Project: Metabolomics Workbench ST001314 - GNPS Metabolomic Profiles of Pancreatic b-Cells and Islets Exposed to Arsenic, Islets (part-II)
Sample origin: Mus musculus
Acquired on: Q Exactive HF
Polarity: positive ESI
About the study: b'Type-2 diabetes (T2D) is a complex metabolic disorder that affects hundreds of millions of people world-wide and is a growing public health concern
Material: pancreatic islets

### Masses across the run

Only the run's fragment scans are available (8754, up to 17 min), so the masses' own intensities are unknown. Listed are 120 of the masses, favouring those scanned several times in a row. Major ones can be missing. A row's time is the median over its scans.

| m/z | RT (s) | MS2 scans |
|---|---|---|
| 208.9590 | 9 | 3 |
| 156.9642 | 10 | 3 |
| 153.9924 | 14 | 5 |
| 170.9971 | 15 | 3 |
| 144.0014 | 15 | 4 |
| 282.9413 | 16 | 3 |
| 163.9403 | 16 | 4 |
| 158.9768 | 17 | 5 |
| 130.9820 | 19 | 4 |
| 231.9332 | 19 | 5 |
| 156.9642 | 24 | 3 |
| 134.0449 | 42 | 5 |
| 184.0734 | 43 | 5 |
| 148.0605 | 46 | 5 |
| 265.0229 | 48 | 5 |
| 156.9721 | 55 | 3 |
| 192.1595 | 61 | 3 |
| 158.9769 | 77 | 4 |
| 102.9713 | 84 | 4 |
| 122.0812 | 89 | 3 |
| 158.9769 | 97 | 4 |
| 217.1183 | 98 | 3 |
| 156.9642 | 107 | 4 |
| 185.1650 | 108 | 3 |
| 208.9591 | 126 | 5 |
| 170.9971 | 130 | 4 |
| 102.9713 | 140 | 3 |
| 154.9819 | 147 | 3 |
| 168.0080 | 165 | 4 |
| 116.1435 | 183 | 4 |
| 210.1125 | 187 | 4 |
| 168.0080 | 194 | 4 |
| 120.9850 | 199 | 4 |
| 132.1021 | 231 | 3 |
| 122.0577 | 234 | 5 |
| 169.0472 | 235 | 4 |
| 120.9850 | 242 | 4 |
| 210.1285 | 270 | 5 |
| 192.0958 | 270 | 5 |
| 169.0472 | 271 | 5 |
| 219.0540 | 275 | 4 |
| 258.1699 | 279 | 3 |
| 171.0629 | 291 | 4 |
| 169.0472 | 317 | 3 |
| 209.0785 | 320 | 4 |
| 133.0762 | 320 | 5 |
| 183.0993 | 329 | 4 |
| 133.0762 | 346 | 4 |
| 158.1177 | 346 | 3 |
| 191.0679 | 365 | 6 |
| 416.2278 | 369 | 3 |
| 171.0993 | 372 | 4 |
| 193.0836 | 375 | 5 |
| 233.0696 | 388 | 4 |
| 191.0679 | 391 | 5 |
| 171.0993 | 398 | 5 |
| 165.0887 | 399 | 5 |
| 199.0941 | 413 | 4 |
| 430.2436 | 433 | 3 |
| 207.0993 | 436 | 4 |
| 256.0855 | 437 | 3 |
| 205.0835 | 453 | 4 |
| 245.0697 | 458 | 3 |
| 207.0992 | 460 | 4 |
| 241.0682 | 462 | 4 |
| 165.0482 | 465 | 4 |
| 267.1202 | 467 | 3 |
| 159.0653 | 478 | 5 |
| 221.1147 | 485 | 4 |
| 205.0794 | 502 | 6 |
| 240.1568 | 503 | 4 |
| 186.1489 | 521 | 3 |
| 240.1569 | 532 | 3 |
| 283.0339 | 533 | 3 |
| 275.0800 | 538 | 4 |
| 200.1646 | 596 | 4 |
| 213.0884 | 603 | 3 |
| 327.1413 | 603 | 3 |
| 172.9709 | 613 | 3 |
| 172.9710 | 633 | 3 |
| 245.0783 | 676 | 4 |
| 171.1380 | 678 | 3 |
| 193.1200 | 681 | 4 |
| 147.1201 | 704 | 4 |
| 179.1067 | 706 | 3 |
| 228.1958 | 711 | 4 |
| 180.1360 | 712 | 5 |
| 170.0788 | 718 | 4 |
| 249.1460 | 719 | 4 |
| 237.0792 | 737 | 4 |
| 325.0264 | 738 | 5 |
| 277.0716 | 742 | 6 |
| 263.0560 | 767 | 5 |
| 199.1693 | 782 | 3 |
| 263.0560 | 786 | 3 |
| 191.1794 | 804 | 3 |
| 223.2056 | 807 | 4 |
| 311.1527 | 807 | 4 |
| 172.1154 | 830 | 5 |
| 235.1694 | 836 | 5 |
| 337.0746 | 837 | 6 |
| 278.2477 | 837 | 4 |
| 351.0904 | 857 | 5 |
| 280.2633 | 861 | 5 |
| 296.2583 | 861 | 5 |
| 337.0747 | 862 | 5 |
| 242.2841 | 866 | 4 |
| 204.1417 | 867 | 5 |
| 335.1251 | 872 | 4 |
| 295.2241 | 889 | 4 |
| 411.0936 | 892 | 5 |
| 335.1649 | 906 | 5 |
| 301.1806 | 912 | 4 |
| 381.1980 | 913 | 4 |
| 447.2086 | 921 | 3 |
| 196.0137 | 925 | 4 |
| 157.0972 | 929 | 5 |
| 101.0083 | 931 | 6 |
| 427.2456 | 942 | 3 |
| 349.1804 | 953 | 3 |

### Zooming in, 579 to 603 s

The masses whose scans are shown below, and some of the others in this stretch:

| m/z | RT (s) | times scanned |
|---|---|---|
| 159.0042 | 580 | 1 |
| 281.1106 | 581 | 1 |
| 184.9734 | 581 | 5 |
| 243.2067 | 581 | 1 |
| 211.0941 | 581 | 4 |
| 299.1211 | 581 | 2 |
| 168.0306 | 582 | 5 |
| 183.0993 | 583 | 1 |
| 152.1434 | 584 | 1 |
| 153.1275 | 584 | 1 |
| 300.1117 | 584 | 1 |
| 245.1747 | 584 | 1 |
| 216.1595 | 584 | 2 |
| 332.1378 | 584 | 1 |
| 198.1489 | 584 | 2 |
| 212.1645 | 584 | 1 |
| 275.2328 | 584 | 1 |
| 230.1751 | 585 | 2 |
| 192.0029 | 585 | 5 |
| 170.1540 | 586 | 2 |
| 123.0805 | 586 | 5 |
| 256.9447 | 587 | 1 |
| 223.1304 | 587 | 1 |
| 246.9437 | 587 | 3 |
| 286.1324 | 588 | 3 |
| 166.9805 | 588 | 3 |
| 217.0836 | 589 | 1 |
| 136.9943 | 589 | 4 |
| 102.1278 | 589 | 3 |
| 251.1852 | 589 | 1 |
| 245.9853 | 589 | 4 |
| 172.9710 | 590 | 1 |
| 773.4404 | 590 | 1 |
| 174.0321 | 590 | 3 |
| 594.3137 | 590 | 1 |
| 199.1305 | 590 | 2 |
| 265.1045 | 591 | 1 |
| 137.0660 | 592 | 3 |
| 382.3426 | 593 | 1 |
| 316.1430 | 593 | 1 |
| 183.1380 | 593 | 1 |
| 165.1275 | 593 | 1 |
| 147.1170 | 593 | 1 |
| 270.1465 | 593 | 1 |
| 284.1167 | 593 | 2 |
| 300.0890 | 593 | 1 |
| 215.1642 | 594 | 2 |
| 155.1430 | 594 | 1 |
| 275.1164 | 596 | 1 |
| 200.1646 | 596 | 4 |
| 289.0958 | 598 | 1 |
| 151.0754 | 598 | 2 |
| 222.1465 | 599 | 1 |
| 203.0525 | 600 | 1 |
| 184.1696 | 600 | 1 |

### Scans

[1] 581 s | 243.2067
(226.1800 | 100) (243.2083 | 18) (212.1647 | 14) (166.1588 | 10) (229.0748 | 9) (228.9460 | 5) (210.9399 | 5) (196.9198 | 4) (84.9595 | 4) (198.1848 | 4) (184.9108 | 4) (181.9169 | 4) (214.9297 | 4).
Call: Neutral losses: NH3 to 226.1800, CH5N to 212.1647. Ranked ion formulas (unconfirmed): C13H27N2O2+, score 0.89. Top candidate: [M+H]+ of C13H26N2O2. Assuming C13H27N2O2+: assigned product ions: 226.1800 C13H24NO2+, 212.1647 C12H22NO2+, 198.1848 C12H24NO+, 166.1588 C11H20N+.

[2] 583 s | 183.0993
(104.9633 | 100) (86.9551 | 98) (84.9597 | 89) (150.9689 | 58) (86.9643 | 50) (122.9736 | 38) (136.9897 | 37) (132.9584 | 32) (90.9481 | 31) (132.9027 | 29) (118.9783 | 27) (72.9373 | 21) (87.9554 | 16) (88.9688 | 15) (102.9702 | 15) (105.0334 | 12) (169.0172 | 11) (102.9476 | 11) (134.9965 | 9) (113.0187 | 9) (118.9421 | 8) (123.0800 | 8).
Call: Reads as inorganic or metal-containing ion. Estimated probability 0.80.

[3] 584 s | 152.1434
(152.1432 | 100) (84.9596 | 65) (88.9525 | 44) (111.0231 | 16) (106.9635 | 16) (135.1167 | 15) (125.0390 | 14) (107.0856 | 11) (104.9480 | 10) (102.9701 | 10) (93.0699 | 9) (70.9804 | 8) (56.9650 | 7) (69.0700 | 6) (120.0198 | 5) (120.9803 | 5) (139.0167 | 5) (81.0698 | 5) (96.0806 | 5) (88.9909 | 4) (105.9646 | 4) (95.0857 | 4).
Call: Tentative composition C10H18N+. Another ion of the same compound would help confirm this. Some main peaks are unassigned, so the spectrum may be mixed.

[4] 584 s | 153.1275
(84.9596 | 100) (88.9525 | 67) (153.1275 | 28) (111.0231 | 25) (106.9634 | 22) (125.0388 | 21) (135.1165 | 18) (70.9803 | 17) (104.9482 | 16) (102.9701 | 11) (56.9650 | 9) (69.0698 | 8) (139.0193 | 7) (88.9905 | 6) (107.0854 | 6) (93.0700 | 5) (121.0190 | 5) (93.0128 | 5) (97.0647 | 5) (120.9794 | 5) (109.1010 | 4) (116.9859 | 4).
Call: Tentative composition C10H17O+. Another ion of the same compound would help confirm this. Some main peaks are unassigned, so the spectrum may be mixed.

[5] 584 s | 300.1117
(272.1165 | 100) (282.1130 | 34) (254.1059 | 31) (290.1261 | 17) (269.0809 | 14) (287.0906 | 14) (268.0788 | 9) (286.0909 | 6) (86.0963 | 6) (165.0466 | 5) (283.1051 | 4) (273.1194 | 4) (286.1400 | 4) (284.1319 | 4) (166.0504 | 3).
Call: Neutral losses: CO to 272.1165, CH2O2 to 254.1059.

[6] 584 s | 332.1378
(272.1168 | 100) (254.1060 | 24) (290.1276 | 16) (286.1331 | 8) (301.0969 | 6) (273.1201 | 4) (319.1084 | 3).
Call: Neutral losses: C2H2O to 290.1276, C2H4O2 to 272.1168.

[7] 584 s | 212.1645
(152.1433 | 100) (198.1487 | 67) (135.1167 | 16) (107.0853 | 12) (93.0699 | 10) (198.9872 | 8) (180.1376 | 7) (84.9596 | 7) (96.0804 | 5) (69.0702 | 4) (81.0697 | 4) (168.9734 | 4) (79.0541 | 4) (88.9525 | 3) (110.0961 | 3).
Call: Likely formula C12H21NO2 ([M+H]+, ion C12H22NO2+). Estimated probability 0.86.
Fragment ions:
  198.1487 C11H20NO2+ (loss of CH2)
  180.1376 C11H18NO+ (loss of CH4O)
  152.1433 C10H18N+ (loss of C2H4O2)
  135.1167 C10H15+ (loss of C2H7NO2)
  107.0853 C8H11+
  96.0804 C6H10N+
  93.0699 C7H9+
  81.0697 C6H9+
  69.0702 C5H9+
Candidates for C12H21NO2 [M+H]+, with the chance of each:
  methyl 10-cyanodecanoate, COC(=O)CCCCCCCCCC#N 0.27
  none of these 0.73

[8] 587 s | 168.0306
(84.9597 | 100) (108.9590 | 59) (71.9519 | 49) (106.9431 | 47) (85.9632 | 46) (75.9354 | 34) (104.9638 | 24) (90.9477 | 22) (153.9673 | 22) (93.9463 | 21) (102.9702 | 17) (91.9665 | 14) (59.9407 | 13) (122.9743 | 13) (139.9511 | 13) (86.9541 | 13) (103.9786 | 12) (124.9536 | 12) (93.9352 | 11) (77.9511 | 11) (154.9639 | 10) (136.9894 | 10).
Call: Reads as inorganic or metal-containing ion. Estimated probability 0.80.

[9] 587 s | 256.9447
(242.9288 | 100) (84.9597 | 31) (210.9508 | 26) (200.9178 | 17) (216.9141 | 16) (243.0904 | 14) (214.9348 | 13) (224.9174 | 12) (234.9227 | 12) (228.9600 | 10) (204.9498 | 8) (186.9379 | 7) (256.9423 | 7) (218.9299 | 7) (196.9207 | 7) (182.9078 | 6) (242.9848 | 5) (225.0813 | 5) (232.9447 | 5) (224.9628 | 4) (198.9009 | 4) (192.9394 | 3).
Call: Reads as inorganic or metal-containing ion. Estimated probability 0.80.

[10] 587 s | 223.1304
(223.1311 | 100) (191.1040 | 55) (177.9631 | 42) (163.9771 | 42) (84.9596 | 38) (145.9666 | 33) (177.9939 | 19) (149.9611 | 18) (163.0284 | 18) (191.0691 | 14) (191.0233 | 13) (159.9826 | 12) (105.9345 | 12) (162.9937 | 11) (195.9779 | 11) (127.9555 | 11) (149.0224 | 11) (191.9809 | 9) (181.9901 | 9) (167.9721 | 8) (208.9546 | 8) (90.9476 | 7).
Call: Tentative composition C11H20NaO3+. Another ion of the same compound would help confirm this. Some main peaks are unassigned, so the spectrum may be mixed.

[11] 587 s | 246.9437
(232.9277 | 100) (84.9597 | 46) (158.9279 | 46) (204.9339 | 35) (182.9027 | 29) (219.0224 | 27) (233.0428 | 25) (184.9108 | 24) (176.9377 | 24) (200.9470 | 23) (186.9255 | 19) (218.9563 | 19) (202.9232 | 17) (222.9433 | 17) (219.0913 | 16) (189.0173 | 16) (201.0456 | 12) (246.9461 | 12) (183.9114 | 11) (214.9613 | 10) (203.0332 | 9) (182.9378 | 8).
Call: Reads as inorganic or metal-containing ion. Estimated probability 0.80.

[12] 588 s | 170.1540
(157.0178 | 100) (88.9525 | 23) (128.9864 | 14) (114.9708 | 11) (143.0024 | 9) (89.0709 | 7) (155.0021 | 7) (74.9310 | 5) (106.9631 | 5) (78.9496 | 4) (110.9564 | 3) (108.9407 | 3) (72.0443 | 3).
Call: Ion formula C10H20NO+; adduct and structure open. This scan alone may not settle the call. Some main peaks are unassigned, so the spectrum may be mixed.

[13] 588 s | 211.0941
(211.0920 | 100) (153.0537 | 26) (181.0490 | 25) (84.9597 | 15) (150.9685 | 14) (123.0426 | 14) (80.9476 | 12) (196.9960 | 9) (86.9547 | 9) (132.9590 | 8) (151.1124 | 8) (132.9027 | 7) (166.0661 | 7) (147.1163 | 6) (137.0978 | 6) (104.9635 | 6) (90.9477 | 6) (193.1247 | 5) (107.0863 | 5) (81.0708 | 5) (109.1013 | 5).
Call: No confident match or formula.

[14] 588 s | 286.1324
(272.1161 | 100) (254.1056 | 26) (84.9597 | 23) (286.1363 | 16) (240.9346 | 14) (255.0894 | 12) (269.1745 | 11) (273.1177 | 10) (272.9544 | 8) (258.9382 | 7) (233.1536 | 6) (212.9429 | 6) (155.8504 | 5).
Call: Neutral losses: CH5N to 255.0894, CH4O to 254.1056.

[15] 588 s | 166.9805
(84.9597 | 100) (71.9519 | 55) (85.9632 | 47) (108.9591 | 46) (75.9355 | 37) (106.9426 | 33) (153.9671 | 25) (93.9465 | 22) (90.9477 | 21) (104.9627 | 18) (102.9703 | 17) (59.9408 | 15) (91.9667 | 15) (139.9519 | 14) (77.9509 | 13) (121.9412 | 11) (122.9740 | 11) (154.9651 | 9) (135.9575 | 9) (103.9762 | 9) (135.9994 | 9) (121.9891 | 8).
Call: Reads as inorganic or metal-containing ion. Estimated probability 0.80.

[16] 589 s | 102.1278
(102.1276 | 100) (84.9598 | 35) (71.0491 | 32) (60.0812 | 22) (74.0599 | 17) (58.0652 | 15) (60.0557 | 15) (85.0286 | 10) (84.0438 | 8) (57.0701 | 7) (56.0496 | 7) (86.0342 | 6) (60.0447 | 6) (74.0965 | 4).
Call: Ion formula C6H16N+; adduct and structure open.

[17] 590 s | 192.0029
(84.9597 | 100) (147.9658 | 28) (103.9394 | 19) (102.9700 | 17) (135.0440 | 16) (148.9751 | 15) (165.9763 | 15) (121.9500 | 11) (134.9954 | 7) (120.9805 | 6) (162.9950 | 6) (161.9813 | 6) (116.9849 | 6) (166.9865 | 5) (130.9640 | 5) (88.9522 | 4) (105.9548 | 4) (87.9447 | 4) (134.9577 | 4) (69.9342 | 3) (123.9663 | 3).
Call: Reads as inorganic or metal-containing ion. Estimated probability 0.80.

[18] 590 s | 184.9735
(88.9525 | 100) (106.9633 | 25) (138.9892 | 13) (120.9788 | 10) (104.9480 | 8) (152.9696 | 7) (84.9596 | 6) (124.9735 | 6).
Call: Reads as inorganic or metal-containing ion. Estimated probability 0.80.

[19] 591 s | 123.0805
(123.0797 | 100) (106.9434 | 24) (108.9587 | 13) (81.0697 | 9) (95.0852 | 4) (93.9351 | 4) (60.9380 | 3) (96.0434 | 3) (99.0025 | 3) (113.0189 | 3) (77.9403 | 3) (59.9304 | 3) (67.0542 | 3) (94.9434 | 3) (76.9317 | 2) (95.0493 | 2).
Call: Likely formula C8H10O ([M+H]+, ion C8H11O+).

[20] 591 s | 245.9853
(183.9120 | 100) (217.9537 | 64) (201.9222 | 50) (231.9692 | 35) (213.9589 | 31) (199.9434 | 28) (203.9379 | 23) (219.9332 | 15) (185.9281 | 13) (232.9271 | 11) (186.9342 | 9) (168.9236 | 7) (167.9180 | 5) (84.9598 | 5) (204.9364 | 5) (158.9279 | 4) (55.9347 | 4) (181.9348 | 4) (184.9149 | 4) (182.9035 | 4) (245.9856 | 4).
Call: Reads as inorganic or metal-containing ion. Estimated probability 0.80.

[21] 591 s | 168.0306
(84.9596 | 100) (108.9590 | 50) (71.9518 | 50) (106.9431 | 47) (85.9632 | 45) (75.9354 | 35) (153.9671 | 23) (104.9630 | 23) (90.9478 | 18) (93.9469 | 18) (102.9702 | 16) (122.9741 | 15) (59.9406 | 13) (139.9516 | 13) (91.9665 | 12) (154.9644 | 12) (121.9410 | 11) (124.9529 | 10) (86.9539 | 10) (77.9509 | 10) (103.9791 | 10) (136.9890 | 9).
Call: Reads as inorganic or metal-containing ion. Estimated probability 0.80.

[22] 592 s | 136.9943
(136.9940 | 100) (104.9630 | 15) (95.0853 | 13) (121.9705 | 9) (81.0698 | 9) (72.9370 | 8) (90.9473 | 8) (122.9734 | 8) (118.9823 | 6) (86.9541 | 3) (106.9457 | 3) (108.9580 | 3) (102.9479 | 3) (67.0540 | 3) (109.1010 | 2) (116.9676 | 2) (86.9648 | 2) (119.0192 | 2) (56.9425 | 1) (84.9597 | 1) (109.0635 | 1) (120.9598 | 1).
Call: Reads as inorganic or metal-containing ion. Estimated probability 0.80.

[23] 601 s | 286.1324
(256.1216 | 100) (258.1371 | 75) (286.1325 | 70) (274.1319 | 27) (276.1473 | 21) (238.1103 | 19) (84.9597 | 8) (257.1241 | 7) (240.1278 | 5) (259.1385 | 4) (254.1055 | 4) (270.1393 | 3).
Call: Neutral losses: CO to 258.1371, CH2O to 256.1216.

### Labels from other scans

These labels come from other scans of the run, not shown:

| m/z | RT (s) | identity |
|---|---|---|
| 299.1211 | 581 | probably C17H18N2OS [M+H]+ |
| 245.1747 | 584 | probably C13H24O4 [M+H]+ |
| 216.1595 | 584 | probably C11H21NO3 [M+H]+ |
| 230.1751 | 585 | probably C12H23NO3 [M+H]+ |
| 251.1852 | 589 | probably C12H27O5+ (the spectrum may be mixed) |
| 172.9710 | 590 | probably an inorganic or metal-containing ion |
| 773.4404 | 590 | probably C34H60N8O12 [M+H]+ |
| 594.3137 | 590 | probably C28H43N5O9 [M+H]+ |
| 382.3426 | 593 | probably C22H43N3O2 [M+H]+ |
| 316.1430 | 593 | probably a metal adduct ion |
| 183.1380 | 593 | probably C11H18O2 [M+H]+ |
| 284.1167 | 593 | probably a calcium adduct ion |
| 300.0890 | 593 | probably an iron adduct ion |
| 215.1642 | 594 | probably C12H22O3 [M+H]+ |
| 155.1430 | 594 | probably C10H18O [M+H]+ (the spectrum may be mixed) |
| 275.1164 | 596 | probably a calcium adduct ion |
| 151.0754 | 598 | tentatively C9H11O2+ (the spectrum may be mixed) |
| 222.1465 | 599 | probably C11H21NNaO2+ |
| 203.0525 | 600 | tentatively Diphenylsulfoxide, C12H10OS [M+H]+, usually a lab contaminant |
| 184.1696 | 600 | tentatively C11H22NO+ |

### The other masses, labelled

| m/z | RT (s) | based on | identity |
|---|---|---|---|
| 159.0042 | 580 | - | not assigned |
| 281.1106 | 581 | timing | probably [M+H-H2O]+ of the molecule that gives 299.1211 (C17H18N2OS) |
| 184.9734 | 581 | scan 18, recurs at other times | probably an inorganic or metal-containing ion (perhaps background, or a peak's tail) |
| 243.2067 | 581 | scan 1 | not assigned |
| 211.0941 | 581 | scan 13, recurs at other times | not assigned (perhaps background, or a peak's tail) |
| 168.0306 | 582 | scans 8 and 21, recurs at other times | probably an inorganic or metal-containing ion (perhaps background, or a peak's tail) |
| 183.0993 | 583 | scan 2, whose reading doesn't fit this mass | not assigned |
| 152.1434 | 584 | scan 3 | tentatively C10H18N+ (the spectrum may be mixed) |
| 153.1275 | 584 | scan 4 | tentatively C10H17O+ (the spectrum may be mixed) |
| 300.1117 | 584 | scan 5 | not assigned |
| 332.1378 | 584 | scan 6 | not assigned |
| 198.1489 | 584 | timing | probably [M+H-H2O]+ of the molecule that gives 216.1595 (C11H21NO3) |
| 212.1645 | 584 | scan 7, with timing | probably [M+H-H2O]+ of the molecule that gives 230.1751 (C12H23NO3) |
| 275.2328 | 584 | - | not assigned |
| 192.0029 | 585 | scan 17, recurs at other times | probably an inorganic or metal-containing ion (perhaps background, or a peak's tail) |
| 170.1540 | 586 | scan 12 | probably C10H20NO+ (the spectrum may be mixed) |
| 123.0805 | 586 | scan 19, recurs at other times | probably C8H10O [M+H]+ (perhaps background, or a peak's tail) |
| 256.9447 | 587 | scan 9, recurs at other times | probably an inorganic or metal-containing ion (perhaps background, or a peak's tail) |
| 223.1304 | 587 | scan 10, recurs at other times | tentatively C11H20NaO3+ (the spectrum may be mixed) (perhaps background, or a peak's tail) |
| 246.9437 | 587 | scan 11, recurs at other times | probably an inorganic or metal-containing ion (perhaps background, or a peak's tail) |
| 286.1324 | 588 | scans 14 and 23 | not assigned |
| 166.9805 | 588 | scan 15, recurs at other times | probably an inorganic or metal-containing ion (perhaps background, or a peak's tail) |
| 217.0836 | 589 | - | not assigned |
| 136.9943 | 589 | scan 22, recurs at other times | probably an inorganic or metal-containing ion (perhaps background, or a peak's tail) |
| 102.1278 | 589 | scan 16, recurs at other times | probably C6H16N+ (perhaps background, or a peak's tail) |
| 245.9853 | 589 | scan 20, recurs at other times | probably an inorganic or metal-containing ion (perhaps background, or a peak's tail) |
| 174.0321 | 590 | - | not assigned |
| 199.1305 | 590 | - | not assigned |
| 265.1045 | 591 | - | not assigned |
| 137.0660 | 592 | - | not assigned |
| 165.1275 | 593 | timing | probably [M+H-H2O]+ of the molecule that gives 183.1380 (C11H18O2) |
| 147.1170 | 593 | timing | probably [M+H-2H2O]+ of the molecule that gives 183.1380 (C11H18O2) |
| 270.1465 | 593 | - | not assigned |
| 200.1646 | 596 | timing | probably [M+NH4]+ of the molecule that gives 183.1380 (C11H18O2) |
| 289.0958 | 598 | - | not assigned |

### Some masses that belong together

- At 581 s, 2 masses probably come from one molecule, C17H18N2OS: 299.1211 [M+H]+ and 281.1106 [M+H-H2O]+.
- At 584 s, 2 masses probably come from one molecule, C11H21NO3: 216.1595 [M+H]+ and 198.1489 [M+H-H2O]+.
- At 585 s, 2 masses probably come from one molecule, C12H23NO3: 230.1751 [M+H]+ and 212.1645 [M+H-H2O]+.
- At 593 s, 4 masses probably come from one molecule, C11H18O2: 183.1380 [M+H]+, 200.1646 [M+NH4]+, 165.1275 [M+H-H2O]+ and 147.1170 [M+H-2H2O]+.